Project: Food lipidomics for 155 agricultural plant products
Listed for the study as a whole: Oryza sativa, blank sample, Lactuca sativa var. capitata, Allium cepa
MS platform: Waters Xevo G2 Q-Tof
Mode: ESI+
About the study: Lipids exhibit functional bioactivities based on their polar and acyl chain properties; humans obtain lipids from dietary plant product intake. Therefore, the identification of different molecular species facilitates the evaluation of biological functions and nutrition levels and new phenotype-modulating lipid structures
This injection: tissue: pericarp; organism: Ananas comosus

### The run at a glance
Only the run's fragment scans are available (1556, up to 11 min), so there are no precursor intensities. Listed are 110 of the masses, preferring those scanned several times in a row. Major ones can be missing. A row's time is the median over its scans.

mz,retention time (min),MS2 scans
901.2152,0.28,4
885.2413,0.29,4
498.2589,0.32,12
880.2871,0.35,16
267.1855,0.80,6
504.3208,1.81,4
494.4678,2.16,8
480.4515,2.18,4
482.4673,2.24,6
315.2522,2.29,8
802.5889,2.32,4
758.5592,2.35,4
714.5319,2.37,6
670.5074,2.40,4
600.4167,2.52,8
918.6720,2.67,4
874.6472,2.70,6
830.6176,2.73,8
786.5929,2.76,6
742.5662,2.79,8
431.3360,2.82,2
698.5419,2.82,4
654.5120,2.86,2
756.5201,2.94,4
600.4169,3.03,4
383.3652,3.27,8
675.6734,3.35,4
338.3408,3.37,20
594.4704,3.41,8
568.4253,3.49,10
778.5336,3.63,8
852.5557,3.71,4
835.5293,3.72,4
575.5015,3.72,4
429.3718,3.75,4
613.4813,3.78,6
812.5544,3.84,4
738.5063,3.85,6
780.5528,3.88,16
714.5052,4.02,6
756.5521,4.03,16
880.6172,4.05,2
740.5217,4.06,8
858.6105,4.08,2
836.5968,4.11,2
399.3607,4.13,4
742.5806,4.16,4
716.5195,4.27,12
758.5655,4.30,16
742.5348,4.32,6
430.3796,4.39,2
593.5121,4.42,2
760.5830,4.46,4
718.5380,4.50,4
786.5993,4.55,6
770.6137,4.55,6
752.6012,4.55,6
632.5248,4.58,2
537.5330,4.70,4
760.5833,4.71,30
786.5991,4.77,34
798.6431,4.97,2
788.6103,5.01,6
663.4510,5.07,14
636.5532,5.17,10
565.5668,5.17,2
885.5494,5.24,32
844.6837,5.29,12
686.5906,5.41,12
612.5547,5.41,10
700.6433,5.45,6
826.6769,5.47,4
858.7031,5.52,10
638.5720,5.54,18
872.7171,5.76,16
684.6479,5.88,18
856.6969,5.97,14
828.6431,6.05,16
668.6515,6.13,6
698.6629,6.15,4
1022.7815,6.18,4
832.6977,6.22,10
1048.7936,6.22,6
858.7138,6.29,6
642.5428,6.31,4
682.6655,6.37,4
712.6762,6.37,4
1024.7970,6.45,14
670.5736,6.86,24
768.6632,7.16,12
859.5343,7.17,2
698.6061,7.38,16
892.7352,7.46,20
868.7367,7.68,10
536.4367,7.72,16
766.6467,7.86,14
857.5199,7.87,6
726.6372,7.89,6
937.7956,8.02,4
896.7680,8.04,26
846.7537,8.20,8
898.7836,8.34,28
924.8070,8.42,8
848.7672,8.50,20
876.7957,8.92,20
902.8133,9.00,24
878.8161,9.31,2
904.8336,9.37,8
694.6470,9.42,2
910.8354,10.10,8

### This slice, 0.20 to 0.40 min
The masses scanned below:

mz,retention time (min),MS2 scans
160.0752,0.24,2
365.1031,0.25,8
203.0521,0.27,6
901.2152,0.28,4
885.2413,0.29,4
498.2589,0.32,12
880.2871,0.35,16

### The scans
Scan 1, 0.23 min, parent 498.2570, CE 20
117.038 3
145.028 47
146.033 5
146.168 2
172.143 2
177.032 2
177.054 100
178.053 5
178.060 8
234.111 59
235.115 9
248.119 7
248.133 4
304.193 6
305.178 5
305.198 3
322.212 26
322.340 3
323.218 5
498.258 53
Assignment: [M+H]+ of C27H35N3O6. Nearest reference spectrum Di-feruloyl-spermidine, COc1cc(C=CC(=O)NCCCCNCCCNC(=O)C=Cc2ccc(O)c(OC)c2)ccc1O; the fit is partial, so an isomer is as likely. Belongs to Benzenoids > Phenols.
Peak assignments:
m/z 498.258 precursor
m/z 322.212 C17H28N3O3+
m/z 177.054 C10H9O3+
m/z 145.028 C9H5O2+

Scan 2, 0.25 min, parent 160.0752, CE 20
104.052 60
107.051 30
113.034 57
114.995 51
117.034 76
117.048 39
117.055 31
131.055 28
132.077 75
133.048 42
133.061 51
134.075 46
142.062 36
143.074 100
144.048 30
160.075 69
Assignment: Tentative composition C10H10NO+.

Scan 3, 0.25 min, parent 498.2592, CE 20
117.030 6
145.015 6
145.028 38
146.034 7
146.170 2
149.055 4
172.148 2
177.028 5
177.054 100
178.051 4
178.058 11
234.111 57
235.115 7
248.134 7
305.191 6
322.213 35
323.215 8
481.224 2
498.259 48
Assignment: [M+H]+ of C27H35N3O6. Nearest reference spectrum Di-feruloyl-spermidine, c1(OC)cc(C=CC(=O)NCCCCNCCCNC(=O)C=Cc2ccc(O)c(OC)c2)ccc1O; the fit is partial, so an isomer is as likely. Compound class: Phenols.
Peak assignments:
m/z 498.259 precursor
m/z 322.213 C17H28N3O3+
m/z 305.191 C22H25O+
m/z 234.111 C13H16NO3+
m/z 177.054 C10H9O3+
m/z 145.028 C9H5O2+

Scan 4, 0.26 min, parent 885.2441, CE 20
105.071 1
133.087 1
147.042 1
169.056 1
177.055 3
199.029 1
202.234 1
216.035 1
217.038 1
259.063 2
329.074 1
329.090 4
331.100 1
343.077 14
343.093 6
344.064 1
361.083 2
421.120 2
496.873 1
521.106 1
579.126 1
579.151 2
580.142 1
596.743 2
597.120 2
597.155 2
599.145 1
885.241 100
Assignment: [M+Na]+ of C40H46O21; probably COc1cc(C=CC(=O)OCC2OC(COC(C)=O)(OC3OC(COC(C)=O)C(OC(C)=O)C(O)C3OC(C)=O)C(OC(=O)C=Cc3ccc(O)c(OC)c3)C2O)ccc1O or a near isomer. Class: Carboxylic acids and derivatives. This ion alone may not settle the call.
Peak assignments:
m/z 885.241 precursor
m/z 361.083 C23H14NaO3+
m/z 343.093 C20H16NaO4+
m/z 331.100 C12H20NaO9+
m/z 177.055 C10H9O3+
m/z 147.042 C7H8NaO2+
m/z 133.087 C6H13O3+

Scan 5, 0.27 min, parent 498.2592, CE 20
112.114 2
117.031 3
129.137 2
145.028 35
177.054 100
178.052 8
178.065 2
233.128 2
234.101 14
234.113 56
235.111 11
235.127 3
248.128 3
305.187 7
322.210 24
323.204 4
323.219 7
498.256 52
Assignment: [M+H]+, C27H35N3O6, C(CCCNCCCNC(=O)C=Cc1ccc(O)c(OC)c1)NC(=O)C=Cc1ccc(O)c(OC)c1, Di-feruloyl-spermidine [level 2]. Belongs to Benzenoids / Phenols.
Peak assignments:
m/z 498.256 precursor
m/z 305.187 C17H25N2O3+
m/z 234.113 C13H16NO3+ (piece *CCCNC(=O)C=Cc1ccc(O)c(OC)c1)
m/z 145.028 C9H5O2+

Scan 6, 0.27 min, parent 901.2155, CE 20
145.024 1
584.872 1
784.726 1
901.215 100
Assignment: Elutes with scan 4, and the two masses fit one molecule, C40H46O21, as [M+Na]+ there and [M+K]+ here. So this ion is probably C40H46KO21+.

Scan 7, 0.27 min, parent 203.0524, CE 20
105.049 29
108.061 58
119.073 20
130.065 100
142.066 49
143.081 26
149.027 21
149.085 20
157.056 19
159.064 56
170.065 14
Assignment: Neutral losses: CO2 to 159.064. Low-mass fragments fit 130.065 C9H8N+. Commonly read as 130.065 (indole methylene), though other structures fit. No formula scored well. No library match.

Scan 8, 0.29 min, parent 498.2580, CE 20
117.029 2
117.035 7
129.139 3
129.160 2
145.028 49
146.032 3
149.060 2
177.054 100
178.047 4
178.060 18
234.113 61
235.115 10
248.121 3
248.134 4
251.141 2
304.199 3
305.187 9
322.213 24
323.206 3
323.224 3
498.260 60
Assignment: Level 3: C27H35N3O6 | [M+H]+ | Di-feruloyl-spermidine or isomer | COc1cc(C=CC(=O)NCCCCNCCCNC(=O)C=Cc2ccc(O)c(OC)c2)ccc1O. Compound class: Phenols.
Peak assignments:
m/z 498.260 precursor
m/z 322.213 C17H28N3O3+
m/z 305.187 C17H25N2O3+
m/z 234.113 C13H16NO3+
m/z 177.054 C10H9O3+
m/z 145.028 C9H5O2+

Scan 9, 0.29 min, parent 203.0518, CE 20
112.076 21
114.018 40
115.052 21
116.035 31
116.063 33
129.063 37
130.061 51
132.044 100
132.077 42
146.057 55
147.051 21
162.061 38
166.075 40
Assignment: No formula scored well. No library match.

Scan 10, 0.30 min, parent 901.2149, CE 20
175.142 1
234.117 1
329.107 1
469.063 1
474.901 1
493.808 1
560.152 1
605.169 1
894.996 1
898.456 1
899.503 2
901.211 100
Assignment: Appears at about the same time as scan 4, and together they fit one molecule, C40H46O21, as [M+Na]+ there and [M+K]+ here. So this ion is probably C40H46KO21+.

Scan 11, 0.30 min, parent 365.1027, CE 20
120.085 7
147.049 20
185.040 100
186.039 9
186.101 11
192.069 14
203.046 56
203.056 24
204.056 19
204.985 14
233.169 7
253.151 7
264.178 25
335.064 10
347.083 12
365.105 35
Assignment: Tentative composition C12H22NaO11+. Much of the strong signal is not assigned to this ion.

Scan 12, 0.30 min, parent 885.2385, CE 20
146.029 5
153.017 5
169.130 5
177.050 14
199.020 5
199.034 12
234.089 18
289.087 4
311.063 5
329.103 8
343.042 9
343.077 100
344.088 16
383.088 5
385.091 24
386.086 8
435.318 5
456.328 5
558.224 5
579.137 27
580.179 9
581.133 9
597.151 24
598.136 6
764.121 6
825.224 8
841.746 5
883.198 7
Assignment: COc1cc(C=CC(=O)OCC2OC(COC(C)=O)(OC3OC(COC(C)=O)C(OC(C)=O)C(O)C3OC(C)=O)C(OC(=O)C=Cc3ccc(O)c(OC)c3)C2O)ccc1O or a close isomer (C40H46O21, [M+Na]+). Class: Carboxylic acids and derivatives. This ion alone may not settle the call.
Peak assignments:
m/z 343.042 C15H12NaO8+
m/z 329.103 C18H17O6+
m/z 311.063 C10H15O11+
m/z 289.087 C19H13O3+
m/z 234.089 C13H14O4+•
m/z 199.020 C6H8NaO6+
m/z 153.017 C7H5O4+

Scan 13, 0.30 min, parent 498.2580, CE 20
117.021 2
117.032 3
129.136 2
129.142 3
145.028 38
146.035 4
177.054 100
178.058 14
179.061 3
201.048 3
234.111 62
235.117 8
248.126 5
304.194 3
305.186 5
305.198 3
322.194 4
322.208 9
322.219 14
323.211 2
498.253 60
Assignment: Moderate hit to Di-feruloyl-spermidine, COc1cc(C=CC(=O)NCCCCNCCCNC(=O)C=Cc2ccc(O)c(OC)c2)ccc1O; C27H35N3O6 as [M+H]+. The formula is firmer than the structure. Compound class: Phenols.
Peak assignments:
m/z 305.186 C17H25N2O3+
m/z 234.111 C13H16NO3+
m/z 177.054 C10H9O3+
m/z 145.028 C9H5O2+

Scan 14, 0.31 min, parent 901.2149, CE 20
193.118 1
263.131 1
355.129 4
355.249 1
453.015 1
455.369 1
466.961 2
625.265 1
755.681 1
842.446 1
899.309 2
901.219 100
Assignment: Appears at about the same time as scan 4, and the two masses fit one molecule, C40H46O21, as [M+Na]+ there and [M+K]+ here. COc1cc(C=CC(=O)OCC2OC(COC(C)=O)(OC3OC(COC(C)=O)C(OC(C)=O)C(O)C3OC(C)=O)C(OC(=O)C=Cc3ccc(O)c(OC)c3)C2O)ccc1O or a close isomer (C40H46O21, [M+K]+). Class: Carboxylic acids and derivatives. This ion alone may not settle the call.
Peak assignments:
m/z 901.219 precursor
m/z 625.265 C34H41O11+
m/z 355.249 C20H35O5+
m/z 355.129 C19H24KO4+

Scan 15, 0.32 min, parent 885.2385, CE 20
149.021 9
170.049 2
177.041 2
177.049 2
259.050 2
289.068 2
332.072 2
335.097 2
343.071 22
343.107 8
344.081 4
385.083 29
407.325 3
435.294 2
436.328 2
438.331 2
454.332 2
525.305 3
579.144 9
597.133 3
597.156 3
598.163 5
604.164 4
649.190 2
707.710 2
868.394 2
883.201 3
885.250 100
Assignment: COc1cc(C=CC(=O)OCC2OC(COC(C)=O)(OC3OC(COC(C)=O)C(OC(C)=O)C(O)C3OC(C)=O)C(OC(=O)C=Cc3ccc(O)c(OC)c3)C2O)ccc1O or a close isomer (C40H46O21, [M+Na]+). Class: Carboxylic acids and derivatives. This ion alone may not settle the call.
Peak assignments:
m/z 885.250 precursor
m/z 343.071 C23H12NaO2+
m/z 289.068 C13H14NaO6+
m/z 149.021 C6H6NaO3+

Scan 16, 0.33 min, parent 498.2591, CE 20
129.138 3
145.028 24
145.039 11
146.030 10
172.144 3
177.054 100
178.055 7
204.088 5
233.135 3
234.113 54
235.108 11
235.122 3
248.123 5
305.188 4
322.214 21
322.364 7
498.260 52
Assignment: C27H35N3O6, [M+H]+: Di-feruloyl-spermidine or an isomer (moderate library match). COc1cc(C=CC(=O)NCCCCNCCCNC(=O)C=Cc2ccc(O)c(OC)c2)ccc1O. (Benzenoids / Phenols).
Peak assignments:
m/z 498.260 precursor
m/z 235.122 C16H15N2+
m/z 234.113 C13H16NO3+
m/z 177.054 C10H9O3+
m/z 145.028 C9H5O2+

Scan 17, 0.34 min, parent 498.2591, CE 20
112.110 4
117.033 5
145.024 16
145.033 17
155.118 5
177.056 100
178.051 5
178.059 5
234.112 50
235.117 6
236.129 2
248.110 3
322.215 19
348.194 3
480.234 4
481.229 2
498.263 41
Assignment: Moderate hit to Di-feruloyl-spermidine, COc1cc(C=CC(=O)NCCCCNCCCNC(=O)C=Cc2ccc(O)c(OC)c2)ccc1O; C27H35N3O6 as [M+H]+. The formula is firmer than the structure. Belongs to Benzenoids / Phenols.
Peak assignments:
m/z 498.263 precursor
m/z 234.112 C13H16NO3+
m/z 177.056 C10H9O3+
m/z 145.024 C4H5N2O4+

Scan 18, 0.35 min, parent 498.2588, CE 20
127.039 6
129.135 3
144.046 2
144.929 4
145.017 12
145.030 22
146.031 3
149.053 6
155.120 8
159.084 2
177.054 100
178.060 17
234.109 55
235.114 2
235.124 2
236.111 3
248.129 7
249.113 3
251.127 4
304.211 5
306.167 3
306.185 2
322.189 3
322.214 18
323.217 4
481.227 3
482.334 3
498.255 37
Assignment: Formula C27H35N3O6, ion [M+H]+. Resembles Di-feruloyl-spermidine (O(C)c1cc(C=CC(=O)NCCCCNCCCNC(=O)C=Cc2ccc(O)c(OC)c2)ccc1O) but not peak for peak; possibly an isomer. Compound class: Benzenoids > Phenols.
Peak assignments:
m/z 498.255 precursor
m/z 234.109 C8H16N3O5+
m/z 177.054 C10H9O3+

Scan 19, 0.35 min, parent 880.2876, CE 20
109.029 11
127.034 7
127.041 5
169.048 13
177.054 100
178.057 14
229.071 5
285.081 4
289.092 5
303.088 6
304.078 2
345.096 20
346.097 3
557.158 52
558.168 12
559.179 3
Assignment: Appears at about the same time as scan 4, and together they fit one molecule, C40H46O21, as [M+Na]+ there and [M+NH4]+ here. COc1cc(C=CC(=O)OCC2OC(COC(C)=O)(OC3OC(COC(C)=O)C(OC(C)=O)C(O)C3OC(C)=O)C(OC(=O)C=Cc3ccc(O)c(OC)c3)C2O)ccc1O or a close isomer (C40H46O21, [M+NH4]+). Class: Carboxylic acids and derivatives.
Peak assignments:
m/z 558.168 C20H32NO17+
m/z 557.158 C17H33O20+
m/z 345.096 C18H17O7+
m/z 303.088 C16H15O6+
m/z 289.092 C12H17O8+
m/z 229.071 C10H13O6+
m/z 177.054 C10H9O3+
m/z 109.029 C6H5O2+
Possible structures for C40H46O21 [M+NH4]+ (probability):
COc1cc(C=CC(=O)OCC2OC(COC(C)=O)(OC3OC(COC(C)=O)C(OC(C)=O)C(O)C3OC(C)=O)C(OC(=O)C=Cc3ccc(O)c(OC)c3)C2O)ccc1O, p=0.42
COc1cc(C=CC(=O)OCC2OC(COC(C)=O)(OC3OC(COC(C)=O)C(O)C(OC(C)=O)C3OC(C)=O)C(OC(=O)C=Cc3ccc(O)c(OC)c3)C2O)ccc1O, p=0.23
COc1cc(C=CC(=O)OCC2OC(COC(C)=O)(OC3OC(COC(C)=O)C(OC(C)=O)C(OC(C)=O)C3O)C(OC(=O)C=Cc3ccc(O)c(OC)c3)C2O)ccc1O, p=0.17
not listed, p=0.18

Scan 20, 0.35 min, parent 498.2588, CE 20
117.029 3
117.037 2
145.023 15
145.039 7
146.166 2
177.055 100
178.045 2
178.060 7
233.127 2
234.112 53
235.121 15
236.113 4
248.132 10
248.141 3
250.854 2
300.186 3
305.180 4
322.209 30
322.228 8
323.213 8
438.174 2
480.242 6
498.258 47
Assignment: [M+H]+ of C27H35N3O6. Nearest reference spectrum Di-feruloyl-spermidine, COc1cc(C=CC(=O)NCCCCNCCCNC(=O)C=Cc2ccc(O)c(OC)c2)ccc1O; the fit is partial, so an isomer is as likely. Belongs to Phenols.
Peak assignments:
m/z 498.258 precursor
m/z 235.121 C16H15N2+
m/z 234.112 C13H16NO3+
m/z 177.055 C10H9O3+
m/z 146.166 C7H20N3+
m/z 145.023 C4H5N2O4+

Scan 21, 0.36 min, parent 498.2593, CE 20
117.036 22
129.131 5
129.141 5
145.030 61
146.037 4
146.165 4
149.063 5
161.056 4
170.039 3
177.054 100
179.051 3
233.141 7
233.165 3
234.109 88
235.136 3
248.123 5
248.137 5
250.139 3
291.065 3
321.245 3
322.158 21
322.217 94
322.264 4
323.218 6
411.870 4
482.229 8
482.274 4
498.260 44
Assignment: [M+H]+ of C27H35N3O6. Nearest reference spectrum Di-feruloyl-spermidine, COc1cc(C=CC(=O)NCCCCNCCCNC(=O)C=Cc2ccc(O)c(OC)c2)ccc1O; the fit is partial, so an isomer is as likely. (Benzenoids > Phenols).
Peak assignments:
m/z 498.260 precursor
m/z 322.217 C22H28NO+
m/z 234.109 C8H16N3O5+
m/z 177.054 C10H9O3+
m/z 146.165 C7H20N3+

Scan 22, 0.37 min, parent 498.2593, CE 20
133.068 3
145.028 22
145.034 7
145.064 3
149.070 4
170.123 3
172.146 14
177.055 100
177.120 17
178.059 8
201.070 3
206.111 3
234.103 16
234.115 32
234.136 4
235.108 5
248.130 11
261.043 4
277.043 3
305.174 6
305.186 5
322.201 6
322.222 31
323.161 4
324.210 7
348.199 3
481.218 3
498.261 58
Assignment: [M+H]+ of C27H35N3O6; a weak lead is Di-feruloyl-spermidine, COc1cc(C=CC(=O)NCCCCNCCCNC(=O)C=Cc2ccc(O)c(OC)c2)ccc1O or something close to it.
Peak assignments:
m/z 498.261 precursor
m/z 322.201 C18H28NO4+
m/z 305.186 C17H25N2O3+
m/z 305.174 C18H25O4+
m/z 248.130 C17H16N2+•
m/z 234.115 C16H14N2+•
m/z 234.103 C15H12N3+
m/z 177.055 C10H9O3+
m/z 149.070 C8H9N2O+
m/z 145.028 C9H5O2+
Possible structures for C27H35N3O6 [M+H]+ (probability):
Di-feruloyl-spermidine, COc1cc(C=CC(=O)NCCCCNCCCNC(=O)C=Cc2ccc(O)c(OC)c2)ccc1O, p=0.45
COc1cc(C=CC(=O)NCCCN(CCCCN)C(=O)C=Cc2ccc(O)c(OC)c2)ccc1O, p=0.16
COc1cc(C=CC(=O)NCCCCN(CCCN)C(=O)C=Cc2ccc(O)c(OC)c2)ccc1O, p=0.08
not listed, p=0.31

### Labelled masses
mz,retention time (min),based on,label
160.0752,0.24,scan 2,tentatively C10H10NO+
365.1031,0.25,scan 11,tentatively C12H22NaO11+ (the spectrum may be mixed)
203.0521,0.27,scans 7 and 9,not assigned
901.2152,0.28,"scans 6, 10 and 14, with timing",probably [M+K]+ of the molecule that gives 880.2871 (C40H46O21)
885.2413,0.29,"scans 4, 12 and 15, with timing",probably [M+Na]+ of the molecule that gives 880.2871 (C40H46O21)
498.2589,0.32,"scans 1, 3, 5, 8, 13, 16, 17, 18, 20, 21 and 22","putatively Di-feruloyl-spermidine, C27H35N3O6 [M+H]+"
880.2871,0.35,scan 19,"COc1cc(C=CC(=O)OCC2OC(COC(C)=O)(OC3OC(COC(C)=O)C(OC(C)=O)C(O)C3OC(C)=O)C(OC(=O)C=Cc3ccc(O)c(OC)c3)C2O)ccc1O or an isomer, C40H46O21 [M+NH4]+"

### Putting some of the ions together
- At 0.35 min, 3 masses probably come from one molecule, COc1cc(C=CC(=O)OCC2OC(COC(C)=O)(OC3OC(COC(C)=O)C(OC(C)=O)C(O)C3OC(C)=O)C(OC(=O)C=Cc3ccc(O)c(OC)c3)C2O)ccc1O or an isomer (C40H46O21): 880.2871 [M+NH4]+, 885.2413 [M+Na]+ and 901.2152 [M+K]+.